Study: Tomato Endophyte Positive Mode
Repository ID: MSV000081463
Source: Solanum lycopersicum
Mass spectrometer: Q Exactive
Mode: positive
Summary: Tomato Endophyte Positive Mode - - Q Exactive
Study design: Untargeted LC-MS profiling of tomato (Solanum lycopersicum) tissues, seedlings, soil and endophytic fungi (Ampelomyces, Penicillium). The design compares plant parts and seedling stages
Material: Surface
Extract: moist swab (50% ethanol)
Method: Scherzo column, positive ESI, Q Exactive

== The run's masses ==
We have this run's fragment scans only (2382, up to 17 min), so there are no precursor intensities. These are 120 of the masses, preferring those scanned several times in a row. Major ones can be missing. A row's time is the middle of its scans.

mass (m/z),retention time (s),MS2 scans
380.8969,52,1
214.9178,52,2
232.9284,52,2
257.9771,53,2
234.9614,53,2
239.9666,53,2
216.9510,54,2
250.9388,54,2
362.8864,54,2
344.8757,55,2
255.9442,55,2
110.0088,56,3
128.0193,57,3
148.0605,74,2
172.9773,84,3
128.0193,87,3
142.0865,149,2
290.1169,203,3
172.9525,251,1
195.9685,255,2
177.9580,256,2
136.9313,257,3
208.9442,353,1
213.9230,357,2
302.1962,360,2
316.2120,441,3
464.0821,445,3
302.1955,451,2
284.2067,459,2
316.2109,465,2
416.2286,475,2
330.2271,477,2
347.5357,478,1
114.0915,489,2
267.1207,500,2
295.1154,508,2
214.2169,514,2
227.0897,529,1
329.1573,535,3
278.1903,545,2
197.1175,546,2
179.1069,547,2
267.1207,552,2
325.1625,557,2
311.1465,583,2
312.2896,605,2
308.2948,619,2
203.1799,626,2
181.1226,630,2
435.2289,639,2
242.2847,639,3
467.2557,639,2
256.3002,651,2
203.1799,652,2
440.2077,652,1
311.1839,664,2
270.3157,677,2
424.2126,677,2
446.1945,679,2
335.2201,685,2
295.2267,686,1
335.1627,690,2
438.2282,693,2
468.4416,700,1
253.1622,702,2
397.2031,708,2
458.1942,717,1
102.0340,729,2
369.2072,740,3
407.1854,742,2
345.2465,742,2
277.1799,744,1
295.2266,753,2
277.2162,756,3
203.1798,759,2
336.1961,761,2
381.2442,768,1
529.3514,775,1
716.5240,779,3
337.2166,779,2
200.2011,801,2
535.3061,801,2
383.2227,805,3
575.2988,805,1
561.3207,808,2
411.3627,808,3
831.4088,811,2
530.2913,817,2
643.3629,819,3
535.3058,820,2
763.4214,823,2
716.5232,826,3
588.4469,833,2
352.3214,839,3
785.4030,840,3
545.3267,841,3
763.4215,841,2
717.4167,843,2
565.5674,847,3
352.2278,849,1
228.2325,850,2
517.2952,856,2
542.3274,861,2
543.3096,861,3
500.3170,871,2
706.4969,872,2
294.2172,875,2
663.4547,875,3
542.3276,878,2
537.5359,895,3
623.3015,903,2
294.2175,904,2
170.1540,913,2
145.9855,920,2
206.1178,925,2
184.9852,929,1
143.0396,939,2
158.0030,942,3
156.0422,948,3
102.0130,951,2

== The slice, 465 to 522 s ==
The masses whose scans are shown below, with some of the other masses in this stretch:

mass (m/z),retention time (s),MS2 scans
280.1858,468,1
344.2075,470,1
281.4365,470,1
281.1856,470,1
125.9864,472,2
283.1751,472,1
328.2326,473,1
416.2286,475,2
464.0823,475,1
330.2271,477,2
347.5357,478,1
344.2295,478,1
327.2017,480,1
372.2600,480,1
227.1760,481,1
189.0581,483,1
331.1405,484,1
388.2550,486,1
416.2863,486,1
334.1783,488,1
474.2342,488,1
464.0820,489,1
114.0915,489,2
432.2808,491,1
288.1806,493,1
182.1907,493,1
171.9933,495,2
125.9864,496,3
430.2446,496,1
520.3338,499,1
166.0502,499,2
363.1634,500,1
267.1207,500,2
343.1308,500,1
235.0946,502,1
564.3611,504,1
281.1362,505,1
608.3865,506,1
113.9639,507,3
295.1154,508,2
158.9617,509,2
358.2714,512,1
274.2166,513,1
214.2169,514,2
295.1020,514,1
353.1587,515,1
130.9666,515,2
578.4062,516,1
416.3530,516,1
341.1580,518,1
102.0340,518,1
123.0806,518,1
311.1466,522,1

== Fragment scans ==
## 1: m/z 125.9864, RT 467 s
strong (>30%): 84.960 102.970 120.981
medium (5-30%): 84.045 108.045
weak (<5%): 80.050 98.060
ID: Probably not a sample metabolite as such: calcium adduct ion, CaC3H4NO2+. (p = 0.65)

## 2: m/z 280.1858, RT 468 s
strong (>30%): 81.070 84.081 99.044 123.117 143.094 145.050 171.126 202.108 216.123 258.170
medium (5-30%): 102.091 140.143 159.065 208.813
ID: Small ions: 140.143 C9H18N+, 123.117 C9H15+, 84.081 C5H10N+, 81.070 C6H9+. Often a marker: 84.081 (lysine or pipecolate immonium); isomers are possible. No confident formula. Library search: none.

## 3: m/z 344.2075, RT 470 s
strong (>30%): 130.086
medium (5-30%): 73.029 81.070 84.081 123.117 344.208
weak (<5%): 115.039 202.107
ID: Likely formula C17H29NO6 ([M+H]+, ion C17H30NO6+). (p = 0.71).
Annotated peaks: 73.029 C3H5O2+; 81.070 C6H9+; 84.081 C5H10N+; 123.117 C9H15+; 130.086 C6H12NO2+; 344.208 C17H30NO6+ (precursor)

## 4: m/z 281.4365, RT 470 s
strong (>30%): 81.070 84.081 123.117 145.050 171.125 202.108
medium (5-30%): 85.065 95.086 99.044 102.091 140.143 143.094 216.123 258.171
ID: Small ions: 81.070 C6H9+. No confident formula. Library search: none.

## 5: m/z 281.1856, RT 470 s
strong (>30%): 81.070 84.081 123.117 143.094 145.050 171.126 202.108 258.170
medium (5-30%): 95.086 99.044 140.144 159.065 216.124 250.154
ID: Tentative composition C15H25N2O3+. A better scan would help confirm this. (p = 0.87).
Annotated peaks: 81.070 C6H9+; 84.081 C5H10N+; 95.086 C7H11+; 99.044 C5H7O2+; 123.117 C9H15+; 140.144 C9H18N+

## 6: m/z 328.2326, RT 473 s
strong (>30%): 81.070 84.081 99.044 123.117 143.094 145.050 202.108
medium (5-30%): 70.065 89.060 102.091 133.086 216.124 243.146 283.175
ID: Tentative composition C14H34NO7+. A better scan would help confirm this. (p = 0.86).
Annotated peaks: 81.070 C6H9+; 89.060 C4H9O2+; 99.044 C5H7O2+; 123.117 C9H15+; 133.086 C6H13O3+; 145.050 C6H9O4+; 283.175 C12H27O7+

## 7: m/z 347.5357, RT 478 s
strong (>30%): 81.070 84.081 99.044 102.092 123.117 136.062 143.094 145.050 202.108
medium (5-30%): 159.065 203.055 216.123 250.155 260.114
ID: Small ions: 123.117 C9H15+, 84.081 C5H10N+, 81.070 C6H9+. Often a marker: 84.081 (lysine or pipecolate immonium); isomers are possible. No confident formula. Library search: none.

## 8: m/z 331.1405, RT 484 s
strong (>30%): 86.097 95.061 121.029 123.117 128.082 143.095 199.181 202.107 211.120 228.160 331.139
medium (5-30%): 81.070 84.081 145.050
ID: Likely formula C16H18N4O4 ([M+H]+, ion C16H19N4O4+). (p = 0.76).
Candidates for C16H18N4O4 [M+H]+, with the chance of each: Pseudomonine, CC1ON(CCc2cnc[nH]2)C(=O)C1NC(=O)c1ccccc1O: 0.39; none of these: 0.61
Annotated peaks: 81.070 C6H9+; 84.081 C5H10N+; 86.097 C5H12N+; 95.061 C5H7N2+; 121.029 C7H5O2+; 123.117 C9H15+; 128.082 C5H10N3O+; 145.050 C6H9O4+; 211.120 C9H15N4O2+; 331.139 C16H19N4O4+ (precursor)

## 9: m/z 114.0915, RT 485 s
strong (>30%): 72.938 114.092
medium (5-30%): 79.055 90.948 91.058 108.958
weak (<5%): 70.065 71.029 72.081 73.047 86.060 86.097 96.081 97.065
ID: Tentative composition C6H12NO+.

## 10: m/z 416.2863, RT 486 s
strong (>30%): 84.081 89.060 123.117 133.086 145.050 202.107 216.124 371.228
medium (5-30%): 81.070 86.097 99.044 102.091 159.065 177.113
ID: Tentative composition C18H42NO9+. A better scan would help confirm this. (p = 0.82).
Annotated peaks: 81.070 C6H9+; 89.060 C4H9O2+; 99.044 C5H7O2+; 123.117 C9H15+; 133.086 C6H13O3+; 145.050 C6H9O4+; 159.065 C7H11O4+; 177.113 C8H17O4+; 202.107 C9H16NO4+; 216.124 C10H18NO4+; 371.228 C16H35O9+

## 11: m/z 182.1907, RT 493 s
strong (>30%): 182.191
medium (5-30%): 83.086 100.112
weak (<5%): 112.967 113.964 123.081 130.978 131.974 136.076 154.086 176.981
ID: Ion formula C12H24N+; adduct and structure open. A better scan would help confirm this. (p = 0.98).
Annotated peaks: 83.086 C6H11+; 100.112 C6H14N+; 182.191 C12H24N+ (precursor)

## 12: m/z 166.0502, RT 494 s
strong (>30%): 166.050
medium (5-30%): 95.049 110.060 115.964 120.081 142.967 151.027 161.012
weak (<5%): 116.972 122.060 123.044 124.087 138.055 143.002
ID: Ion formula C8H8NO3+; adduct and structure open.

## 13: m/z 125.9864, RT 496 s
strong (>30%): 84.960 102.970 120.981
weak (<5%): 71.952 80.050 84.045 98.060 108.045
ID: Probably not a sample metabolite as such: calcium adduct ion, CaC3H4NO2+. (p = 0.65)

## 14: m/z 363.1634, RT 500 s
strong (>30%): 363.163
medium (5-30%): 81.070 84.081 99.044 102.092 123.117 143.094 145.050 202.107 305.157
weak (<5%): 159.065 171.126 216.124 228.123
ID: Small ions: 123.117 C9H15+, 102.092 C5H12NO+, 84.081 C5H10N+, 81.070 C6H9+. Often a marker: 84.081 (lysine or pipecolate immonium); isomers are possible. No confident formula. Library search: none.

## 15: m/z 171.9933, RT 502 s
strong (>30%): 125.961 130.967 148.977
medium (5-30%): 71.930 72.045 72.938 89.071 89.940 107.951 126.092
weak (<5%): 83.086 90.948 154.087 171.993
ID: Probably not a sample metabolite as such: iron adduct ion, FeC4H8N2O2+. (p = 0.90)

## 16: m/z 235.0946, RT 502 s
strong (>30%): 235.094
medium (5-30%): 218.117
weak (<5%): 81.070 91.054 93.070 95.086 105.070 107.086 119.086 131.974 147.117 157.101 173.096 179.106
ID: Tentative composition C11H16NaO4+. This ion alone may not settle the call.

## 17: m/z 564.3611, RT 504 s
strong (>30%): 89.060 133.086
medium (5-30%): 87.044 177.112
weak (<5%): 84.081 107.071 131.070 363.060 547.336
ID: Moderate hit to dodecaethylene glycol, C(COCCOCCOCCOCCOCCOCCOCCO)OCCOCCOCCOCCO; C24H50O13 as [M+NH4]+. The formula is firmer than the structure.
Annotated peaks: 87.044 C4H7O2+; 89.060 C4H9O2+; 131.070 C6H11O3+; 133.086 C6H13O3+; 177.112 C8H17O4+; 547.336 C24H51O13+

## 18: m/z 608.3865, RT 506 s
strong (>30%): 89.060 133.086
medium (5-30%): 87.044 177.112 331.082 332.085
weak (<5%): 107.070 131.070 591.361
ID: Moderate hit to HO-PEG13-OH, OCCOCCOCCOCCOCCOCCOCCOCCOCCOCCOCCOCCOCCO; C26H54O14 as [M+NH4]+. The formula is firmer than the structure.
Annotated peaks: 87.044 C4H7O2+; 89.060 C4H9O2+; 133.086 C6H13O3+; 177.112 C8H17O4+

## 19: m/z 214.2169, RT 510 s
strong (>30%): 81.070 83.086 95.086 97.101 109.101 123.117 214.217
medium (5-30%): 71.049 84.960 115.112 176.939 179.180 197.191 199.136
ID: Ion formula C13H28NO+; adduct and structure open. (p = 1.00).
Annotated peaks: 71.049 C4H7O+; 81.070 C6H9+; 83.086 C6H11+; 95.086 C7H11+; 97.101 C7H13+; 109.101 C8H13+; 115.112 C7H15O+; 179.180 C13H23+; 197.191 C13H25O+; 214.217 C13H28NO+ (precursor)

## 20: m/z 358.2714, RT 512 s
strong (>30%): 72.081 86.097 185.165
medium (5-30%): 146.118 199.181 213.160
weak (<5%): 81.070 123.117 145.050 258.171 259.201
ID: Likely formula C18H35N3O4 ([M+H]+, ion C18H36N3O4+). (p = 0.99). Likely class: Polypeptides.
Annotated peaks: 72.081 C4H10N+; 81.070 C6H9+; 86.097 C5H12N+; 146.118 C7H16NO2+; 185.165 C10H21N2O+; 199.181 C11H23N2O+; 213.160 C11H21N2O2+

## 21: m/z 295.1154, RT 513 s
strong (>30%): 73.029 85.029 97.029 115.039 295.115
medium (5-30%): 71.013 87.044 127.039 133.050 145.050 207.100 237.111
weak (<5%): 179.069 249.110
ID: Tentative composition C13H20NaO6+. A better scan would help confirm this. (p = 0.76).
Annotated peaks: 71.013 C3H3O2+; 73.029 C3H5O2+; 85.029 C4H5O2+; 87.044 C4H7O2+; 97.029 C5H5O2+; 115.039 C5H7O3+; 127.039 C6H7O3+; 133.050 C5H9O4+; 145.050 C6H9O4+; 179.069 C8H12NaO3+; 207.100 C10H16NaO3+; 237.111 C11H18NaO4+; 295.115 C13H20NaO6+ (precursor)

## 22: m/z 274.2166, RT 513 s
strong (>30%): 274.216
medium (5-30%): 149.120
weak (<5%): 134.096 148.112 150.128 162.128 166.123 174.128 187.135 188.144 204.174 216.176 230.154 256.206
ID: Likely formula C18H27NO ([M+H]+, ion C18H28NO+). (p = 0.71).
Annotated peaks: 134.096 C9H12N+; 148.112 C10H14N+; 149.120 C10H15N+•; 150.128 C10H16N+; 162.128 C11H16N+; 166.123 C10H16NO+; 174.128 C12H16N+; 188.144 C13H18N+; 204.174 C14H22N+; 216.176 C15H22N+; 230.154 C15H20NO+; 256.206 C18H26N+; 274.216 C18H28NO+ (precursor)

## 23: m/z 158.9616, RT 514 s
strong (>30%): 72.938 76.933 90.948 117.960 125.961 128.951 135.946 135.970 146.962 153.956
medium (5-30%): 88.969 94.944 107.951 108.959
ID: Likely salt cluster ion. (p = 0.80)

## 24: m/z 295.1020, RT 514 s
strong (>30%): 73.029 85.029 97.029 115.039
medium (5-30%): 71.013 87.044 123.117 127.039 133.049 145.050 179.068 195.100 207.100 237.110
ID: Tentative composition C11H19O9+. (p = 0.54).
Annotated peaks: 71.013 C3H3O2+; 73.029 C3H5O2+; 85.029 C4H5O2+; 87.044 C4H7O2+; 97.029 C5H5O2+; 115.039 C5H7O3+; 127.039 C6H7O3+; 133.049 C5H9O4+; 145.050 C6H9O4+

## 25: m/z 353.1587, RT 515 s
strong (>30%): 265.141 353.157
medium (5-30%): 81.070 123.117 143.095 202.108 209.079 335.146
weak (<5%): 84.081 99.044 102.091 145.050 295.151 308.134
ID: Small ions: 123.117 C9H15+, 84.081 C5H10N+, 81.070 C6H9+. No confident formula. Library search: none.

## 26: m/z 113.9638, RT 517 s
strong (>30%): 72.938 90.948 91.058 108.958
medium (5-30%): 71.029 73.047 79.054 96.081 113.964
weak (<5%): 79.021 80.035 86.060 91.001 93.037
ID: Probably not a sample metabolite as such: iron adduct ion, FeC2H4NO+. (p = 0.97)

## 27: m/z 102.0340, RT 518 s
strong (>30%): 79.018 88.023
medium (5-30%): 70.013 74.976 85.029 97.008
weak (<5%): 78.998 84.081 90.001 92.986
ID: No confident formula. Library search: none.

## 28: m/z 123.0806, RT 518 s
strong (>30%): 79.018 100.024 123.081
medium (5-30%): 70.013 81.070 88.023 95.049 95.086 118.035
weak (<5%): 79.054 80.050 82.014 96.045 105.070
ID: Likely formula C8H10O ([M+H]+, ion C8H11O+).

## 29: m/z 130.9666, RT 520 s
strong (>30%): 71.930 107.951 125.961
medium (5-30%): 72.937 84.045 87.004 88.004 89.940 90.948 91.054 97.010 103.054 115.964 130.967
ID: Likely inorganic or metal-containing ion. (p = 0.80)

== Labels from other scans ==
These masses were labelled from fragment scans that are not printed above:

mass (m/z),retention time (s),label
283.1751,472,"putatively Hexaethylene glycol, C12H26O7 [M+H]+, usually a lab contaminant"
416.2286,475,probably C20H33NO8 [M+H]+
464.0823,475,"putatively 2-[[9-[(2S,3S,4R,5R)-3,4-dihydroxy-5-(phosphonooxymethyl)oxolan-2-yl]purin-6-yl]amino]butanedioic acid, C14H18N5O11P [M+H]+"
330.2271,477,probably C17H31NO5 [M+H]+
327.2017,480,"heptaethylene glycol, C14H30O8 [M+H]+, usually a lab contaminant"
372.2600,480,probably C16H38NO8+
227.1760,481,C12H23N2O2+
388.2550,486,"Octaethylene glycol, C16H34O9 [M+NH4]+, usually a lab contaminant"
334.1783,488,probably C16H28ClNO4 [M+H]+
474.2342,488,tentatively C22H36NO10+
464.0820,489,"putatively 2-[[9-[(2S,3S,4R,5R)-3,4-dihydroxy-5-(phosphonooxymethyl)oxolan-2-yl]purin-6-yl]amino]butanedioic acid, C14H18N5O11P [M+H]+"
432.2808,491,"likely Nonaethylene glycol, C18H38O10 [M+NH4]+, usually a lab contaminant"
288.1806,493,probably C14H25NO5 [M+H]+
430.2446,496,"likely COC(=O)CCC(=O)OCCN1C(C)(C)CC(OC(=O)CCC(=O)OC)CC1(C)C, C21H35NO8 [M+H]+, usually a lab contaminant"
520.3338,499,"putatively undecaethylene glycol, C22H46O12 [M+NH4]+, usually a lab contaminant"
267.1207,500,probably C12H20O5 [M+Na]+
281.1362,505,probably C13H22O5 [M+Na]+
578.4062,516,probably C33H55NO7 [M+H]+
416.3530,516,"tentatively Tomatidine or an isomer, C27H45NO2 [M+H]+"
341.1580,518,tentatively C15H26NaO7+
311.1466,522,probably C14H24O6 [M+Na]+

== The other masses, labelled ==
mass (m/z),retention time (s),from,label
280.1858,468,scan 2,not assigned
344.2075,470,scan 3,probably C17H29NO6 [M+H]+
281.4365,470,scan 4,not assigned
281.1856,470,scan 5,tentatively C15H25N2O3+
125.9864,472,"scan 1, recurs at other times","probably a calcium adduct ion (perhaps background, or a peak's tail)"
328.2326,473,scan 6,tentatively C14H34NO7+
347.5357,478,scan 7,not assigned
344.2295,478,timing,"probably [M+NH4]+ of the molecule that gives 327.2017 (heptaethylene glycol), usually a lab contaminant"
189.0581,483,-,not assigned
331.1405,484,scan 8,probably C16H18N4O4 [M+H]+
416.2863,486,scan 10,tentatively C18H42NO9+
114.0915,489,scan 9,tentatively C6H12NO+
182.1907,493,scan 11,probably C12H24N+
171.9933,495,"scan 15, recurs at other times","probably an iron adduct ion (perhaps background, or a peak's tail)"
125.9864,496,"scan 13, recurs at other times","probably a calcium adduct ion (perhaps background, or a peak's tail)"
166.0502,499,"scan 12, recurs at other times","probably C8H8NO3+ (perhaps background, or a peak's tail)"
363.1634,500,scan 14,not assigned
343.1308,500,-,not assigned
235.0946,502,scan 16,tentatively C11H16NaO4+
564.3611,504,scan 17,"tentatively dodecaethylene glycol or an isomer, C24H50O13 [M+NH4]+, usually a lab contaminant"
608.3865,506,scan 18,"tentatively HO-PEG13-OH or an isomer, C26H54O14 [M+NH4]+, usually a lab contaminant"
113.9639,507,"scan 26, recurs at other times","probably an iron adduct ion (perhaps background, or a peak's tail)"
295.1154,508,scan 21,tentatively C13H20NaO6+
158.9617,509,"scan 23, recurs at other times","probably a salt cluster ion (perhaps background, or a peak's tail)"
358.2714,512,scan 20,probably C18H35N3O4 [M+H]+
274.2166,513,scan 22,probably C18H27NO [M+H]+
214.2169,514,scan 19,C13H28NO+
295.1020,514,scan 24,tentatively C11H19O9+
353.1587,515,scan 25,not assigned
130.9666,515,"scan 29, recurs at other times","probably an inorganic or metal-containing ion (perhaps background, or a peak's tail)"
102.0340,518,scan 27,not assigned
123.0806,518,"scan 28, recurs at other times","probably C8H10O [M+H]+ (perhaps background, or a peak's tail)"

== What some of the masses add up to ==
- At 480 s, 2 masses probably come from one molecule, heptaethylene glycol (C14H30O8), usually a lab contaminant: 327.2017 [M+H]+ and 344.2295 [M+NH4]+.